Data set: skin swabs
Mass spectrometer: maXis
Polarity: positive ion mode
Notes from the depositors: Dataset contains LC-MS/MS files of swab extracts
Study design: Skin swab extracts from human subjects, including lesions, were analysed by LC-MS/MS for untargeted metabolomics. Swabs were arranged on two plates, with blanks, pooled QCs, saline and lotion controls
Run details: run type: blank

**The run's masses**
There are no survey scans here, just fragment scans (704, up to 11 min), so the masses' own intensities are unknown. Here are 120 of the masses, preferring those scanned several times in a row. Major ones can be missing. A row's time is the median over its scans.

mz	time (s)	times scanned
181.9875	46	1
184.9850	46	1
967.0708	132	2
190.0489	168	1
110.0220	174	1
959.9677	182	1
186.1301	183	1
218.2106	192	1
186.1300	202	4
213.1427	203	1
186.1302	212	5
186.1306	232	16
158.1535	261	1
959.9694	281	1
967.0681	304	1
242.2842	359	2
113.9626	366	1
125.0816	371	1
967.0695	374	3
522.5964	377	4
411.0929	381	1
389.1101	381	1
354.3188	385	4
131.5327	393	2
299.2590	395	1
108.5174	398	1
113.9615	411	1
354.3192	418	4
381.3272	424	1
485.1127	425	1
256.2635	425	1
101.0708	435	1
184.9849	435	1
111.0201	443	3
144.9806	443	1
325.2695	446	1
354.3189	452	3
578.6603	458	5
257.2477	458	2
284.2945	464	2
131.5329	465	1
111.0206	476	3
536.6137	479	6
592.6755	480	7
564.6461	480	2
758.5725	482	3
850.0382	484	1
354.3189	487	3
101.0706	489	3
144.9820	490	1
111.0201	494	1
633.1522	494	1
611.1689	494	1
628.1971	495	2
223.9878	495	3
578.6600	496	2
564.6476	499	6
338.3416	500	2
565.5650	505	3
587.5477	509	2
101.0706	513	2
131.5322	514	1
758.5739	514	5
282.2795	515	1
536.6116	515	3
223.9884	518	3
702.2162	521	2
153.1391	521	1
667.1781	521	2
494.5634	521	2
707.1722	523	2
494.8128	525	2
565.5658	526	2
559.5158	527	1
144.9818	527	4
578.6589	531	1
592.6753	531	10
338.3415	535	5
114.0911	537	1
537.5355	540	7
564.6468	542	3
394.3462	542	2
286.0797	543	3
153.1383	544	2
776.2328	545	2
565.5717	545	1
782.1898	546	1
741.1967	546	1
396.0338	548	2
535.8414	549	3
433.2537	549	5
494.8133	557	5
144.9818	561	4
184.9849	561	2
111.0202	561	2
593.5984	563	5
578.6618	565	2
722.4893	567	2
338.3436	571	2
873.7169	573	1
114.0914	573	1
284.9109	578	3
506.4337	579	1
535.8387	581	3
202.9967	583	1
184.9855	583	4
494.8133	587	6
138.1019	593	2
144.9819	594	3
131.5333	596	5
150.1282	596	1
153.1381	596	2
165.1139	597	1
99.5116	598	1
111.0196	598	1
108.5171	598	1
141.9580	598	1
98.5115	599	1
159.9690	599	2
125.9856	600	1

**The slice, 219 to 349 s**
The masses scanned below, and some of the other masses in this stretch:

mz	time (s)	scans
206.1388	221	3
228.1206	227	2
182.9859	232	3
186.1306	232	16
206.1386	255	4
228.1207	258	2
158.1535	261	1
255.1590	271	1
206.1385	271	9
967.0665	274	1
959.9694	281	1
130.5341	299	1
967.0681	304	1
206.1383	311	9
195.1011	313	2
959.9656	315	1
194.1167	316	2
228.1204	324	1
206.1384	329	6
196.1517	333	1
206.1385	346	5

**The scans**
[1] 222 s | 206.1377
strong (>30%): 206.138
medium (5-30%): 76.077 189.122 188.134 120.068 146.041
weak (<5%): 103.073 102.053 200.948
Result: Composition C9H20NO4+; not identified further. A better scan would help confirm this.

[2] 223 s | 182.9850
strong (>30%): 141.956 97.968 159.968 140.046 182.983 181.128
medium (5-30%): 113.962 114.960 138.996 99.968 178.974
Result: Reads as inorganic or metal-containing ion. A better scan would help confirm this. Confidence 0.77.

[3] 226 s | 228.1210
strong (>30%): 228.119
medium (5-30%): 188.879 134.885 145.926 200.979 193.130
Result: Composition C9H19NNaO4+; not identified further. Another ion of the same compound would help confirm this.

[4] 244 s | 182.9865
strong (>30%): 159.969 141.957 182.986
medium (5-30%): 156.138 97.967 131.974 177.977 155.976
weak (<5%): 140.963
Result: Reads as inorganic or metal-containing ion. Confidence 0.80.

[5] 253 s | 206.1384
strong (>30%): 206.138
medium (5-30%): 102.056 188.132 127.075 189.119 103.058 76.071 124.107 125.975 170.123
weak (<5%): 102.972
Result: Tentatively Dexpanthenol, CC(C)(CO)C(O)C(=O)NCCCO (C9H19NO4, [M+H]+).

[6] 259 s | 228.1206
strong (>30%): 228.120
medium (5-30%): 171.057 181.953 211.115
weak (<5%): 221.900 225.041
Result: Composition C9H19NNaO4+; not identified further. Another ion of the same compound would help confirm this.

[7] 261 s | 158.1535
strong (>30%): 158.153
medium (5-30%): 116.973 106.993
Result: Composition C9H20NO+; not identified further. A better scan would help confirm this.

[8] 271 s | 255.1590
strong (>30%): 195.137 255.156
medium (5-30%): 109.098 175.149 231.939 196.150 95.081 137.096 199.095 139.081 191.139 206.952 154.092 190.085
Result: C14H23O4+; most likely C14H22O4 as [M+H]+. No structure assigned. A better scan would help confirm this. Confidence 0.73.
Peak formulas, by exact mass: m/z 137.096 C9H13O+; m/z 175.149 C13H19+ (CH4O4 lost); m/z 195.137 C12H19O2+ (C2H4O2 lost); m/z 199.095 C10H15O4+ (C4H8 lost); m/z 255.156 C14H23O4+ (precursor)

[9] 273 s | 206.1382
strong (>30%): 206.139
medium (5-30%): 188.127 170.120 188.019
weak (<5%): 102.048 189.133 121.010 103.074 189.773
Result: Composition C9H20NO4+; not identified further. A better scan would help confirm this.

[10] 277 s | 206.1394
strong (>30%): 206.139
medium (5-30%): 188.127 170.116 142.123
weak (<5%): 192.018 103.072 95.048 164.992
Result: Composition C9H20NO4+; not identified further. Confidence 0.92.
Structure candidates for C9H19NO4 [M+H]+, most likely first: Dexpanthenol, CC(C)(CO)C(O)C(=O)NCCCO: 0.07; 2-(hydroxymethyl)-6-propylpiperidine-3,4,5-triol, CCCC1NC(CO)C(O)C(O)C1O: 0.05; other: 0.88
Peak formulas, by exact mass: m/z 95.048 C6H7O+; m/z 142.123 C8H16NO+ (CH2O2 + H2O lost); m/z 170.116 C9H16NO2+ (2 H2O lost); m/z 188.127 C9H18NO3+ (H2O lost); m/z 206.139 C9H20NO4+ (precursor)

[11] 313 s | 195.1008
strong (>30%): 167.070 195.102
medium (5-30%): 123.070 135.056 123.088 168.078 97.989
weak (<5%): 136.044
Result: Best ion formula, uncertain: C11H15O3+. Confidence 0.55.
Peak formulas, by exact mass: m/z 167.070 C9H11O3+ (C2H4 lost); m/z 195.102 C11H15O3+ (precursor)

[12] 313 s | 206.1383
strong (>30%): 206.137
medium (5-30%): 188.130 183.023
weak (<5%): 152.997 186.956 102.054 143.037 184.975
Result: Best ion formula, uncertain: C9H20NO4+.

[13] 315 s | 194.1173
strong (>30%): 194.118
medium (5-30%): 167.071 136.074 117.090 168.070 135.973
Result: Best ion formula, uncertain: C11H16NO2+.

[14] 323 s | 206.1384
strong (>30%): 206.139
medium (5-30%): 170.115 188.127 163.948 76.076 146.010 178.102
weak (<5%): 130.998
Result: Composition C9H20NO4+; not identified further. A better scan would help confirm this.

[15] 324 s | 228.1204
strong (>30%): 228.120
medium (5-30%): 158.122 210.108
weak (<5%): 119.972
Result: Composition C9H19NNaO4+; not identified further. Another ion of the same compound would help confirm this.

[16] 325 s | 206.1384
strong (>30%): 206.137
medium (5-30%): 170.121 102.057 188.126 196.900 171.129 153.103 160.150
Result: Best ion formula, uncertain: C9H20NO4+.

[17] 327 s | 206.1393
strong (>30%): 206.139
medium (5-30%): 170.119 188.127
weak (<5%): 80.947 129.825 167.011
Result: C9H20NO4+; most likely C9H19NO4 as [M+H]+. No structure assigned. Confidence 0.84.
Structure candidates for C9H19NO4 [M+H]+, most likely first: Dexpanthenol, CC(C)(CO)C(O)C(=O)NCCCO: 0.26; 2-(hydroxymethyl)-6-propylpiperidine-3,4,5-triol, CCCC1NC(CO)C(O)C(O)C1O: 0.13; 2-(hydroxymethyl)-1-propylpiperidine-3,4,5-triol, CCCN1CC(O)C(O)C(O)C1CO: 0.04; other: 0.57
Peak formulas, by exact mass: m/z 170.119 C9H16NO2+ (2 H2O lost); m/z 188.127 C9H18NO3+ (H2O lost); m/z 206.139 C9H20NO4+ (precursor)

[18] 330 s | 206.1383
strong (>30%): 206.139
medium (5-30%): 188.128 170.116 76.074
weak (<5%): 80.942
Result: Tentatively Dexpanthenol, CC(C)(CO)C(O)C(=O)NCCCO (C9H19NO4, [M+H]+). Confidence 0.66.
Structure candidates for C9H19NO4 [M+H]+, most likely first: Dexpanthenol, CC(C)(CO)C(O)C(=O)NCCCO: 0.66; CC(O)CNC(=O)C(O)C(C)(C)CO (in silico): 0.06; other: 0.28
Peak formulas, by exact mass: m/z 76.074 C3H10NO+; m/z 170.116 C9H16NO2+ (2 H2O lost); m/z 188.128 C9H18NO3+ (H2O lost); m/z 206.139 C9H20NO4+ (precursor)

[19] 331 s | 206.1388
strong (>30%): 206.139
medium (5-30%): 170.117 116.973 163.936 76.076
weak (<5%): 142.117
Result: Tentatively Dexpanthenol, CC(C)(CO)C(O)C(=O)NCCCO or a related isomer (C9H19NO4, [M+H]+). Confidence 0.64.
Structure candidates for C9H19NO4 [M+H]+, most likely first: Dexpanthenol, CC(C)(CO)C(O)C(=O)NCCCO: 0.32; other: 0.68
Peak formulas, by exact mass: m/z 76.076 C3H10NO+; m/z 170.117 C9H16NO2+ (2 H2O lost); m/z 206.139 C9H20NO4+ (precursor)

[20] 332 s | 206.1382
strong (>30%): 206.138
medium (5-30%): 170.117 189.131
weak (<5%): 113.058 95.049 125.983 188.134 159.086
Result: Composition C9H20NO4+; not identified further. A better scan would help confirm this.

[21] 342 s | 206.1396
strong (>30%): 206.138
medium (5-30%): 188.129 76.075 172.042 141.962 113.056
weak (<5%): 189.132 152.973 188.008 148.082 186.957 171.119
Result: Tentatively Dexpanthenol, CC(C)(CO)C(O)C(=O)NCCCO (C9H19NO4, [M+H]+).

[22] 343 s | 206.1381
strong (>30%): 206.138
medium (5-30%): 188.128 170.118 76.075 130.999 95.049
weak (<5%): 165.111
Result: Tentatively Dexpanthenol, CC(C)(CO)C(O)C(=O)NCCCO (C9H19NO4, [M+H]+). Confidence 0.64.
Structure candidates for C9H19NO4 [M+H]+, most likely first: Dexpanthenol, CC(C)(CO)C(O)C(=O)NCCCO: 0.64; CC(O)CNC(=O)C(O)C(C)(C)CO (in silico): 0.06; other: 0.30
Peak formulas, by exact mass: m/z 76.075 C3H10NO+; m/z 95.049 C6H7O+; m/z 165.111 C7H17O4+ (C2H3N lost); m/z 170.118 C9H16NO2+ (2 H2O lost); m/z 188.128 C9H18NO3+ (H2O lost); m/z 206.138 C9H20NO4+ (precursor)

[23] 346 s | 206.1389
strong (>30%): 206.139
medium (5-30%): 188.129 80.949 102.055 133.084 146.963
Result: C9H20NO4+; most likely C9H19NO4 as [M+H]+. No structure assigned. Confidence 0.78.
Structure candidates for C9H19NO4 [M+H]+, most likely first: Dexpanthenol, CC(C)(CO)C(O)C(=O)NCCCO: 0.32; other: 0.68
Peak formulas, by exact mass: m/z 102.055 C4H8NO2+; m/z 188.129 C9H18NO3+ (H2O lost); m/z 206.139 C9H20NO4+ (precursor)

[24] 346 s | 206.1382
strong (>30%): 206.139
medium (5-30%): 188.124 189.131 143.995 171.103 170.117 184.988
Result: Composition C9H20NO4+; not identified further.

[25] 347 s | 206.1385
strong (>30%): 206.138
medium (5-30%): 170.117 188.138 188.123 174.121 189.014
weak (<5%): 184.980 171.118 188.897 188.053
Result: Composition C9H20NO4+; not identified further.

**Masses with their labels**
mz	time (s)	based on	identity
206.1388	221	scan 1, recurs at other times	probably C9H20NO4+ (perhaps background, or a peak's tail)
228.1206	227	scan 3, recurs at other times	probably C9H19NNaO4+ (perhaps background, or a peak's tail)
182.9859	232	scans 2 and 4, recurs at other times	probably an inorganic or metal-containing ion (perhaps background, or a peak's tail)
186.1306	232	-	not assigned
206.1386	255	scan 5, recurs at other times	tentatively Dexpanthenol, C9H19NO4 [M+H]+ (perhaps background, or a peak's tail)
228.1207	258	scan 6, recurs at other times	probably C9H19NNaO4+ (perhaps background, or a peak's tail)
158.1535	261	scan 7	probably C9H20NO+
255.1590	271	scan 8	probably C14H22O4 [M+H]+
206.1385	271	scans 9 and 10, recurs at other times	probably C9H20NO4+ (perhaps background, or a peak's tail)
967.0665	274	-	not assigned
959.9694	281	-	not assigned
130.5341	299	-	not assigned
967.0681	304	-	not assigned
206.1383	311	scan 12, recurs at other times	tentatively C9H20NO4+ (perhaps background, or a peak's tail)
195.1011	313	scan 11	tentatively C11H15O3+
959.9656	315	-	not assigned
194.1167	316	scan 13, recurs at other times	tentatively C11H16NO2+ (perhaps background, or a peak's tail)
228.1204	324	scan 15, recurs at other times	probably C9H19NNaO4+ (perhaps background, or a peak's tail)
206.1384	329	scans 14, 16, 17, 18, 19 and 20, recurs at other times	tentatively Dexpanthenol, C9H19NO4 [M+H]+ (perhaps background, or a peak's tail)
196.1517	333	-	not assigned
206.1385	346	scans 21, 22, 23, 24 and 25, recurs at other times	tentatively Dexpanthenol, C9H19NO4 [M+H]+ (perhaps background, or a peak's tail)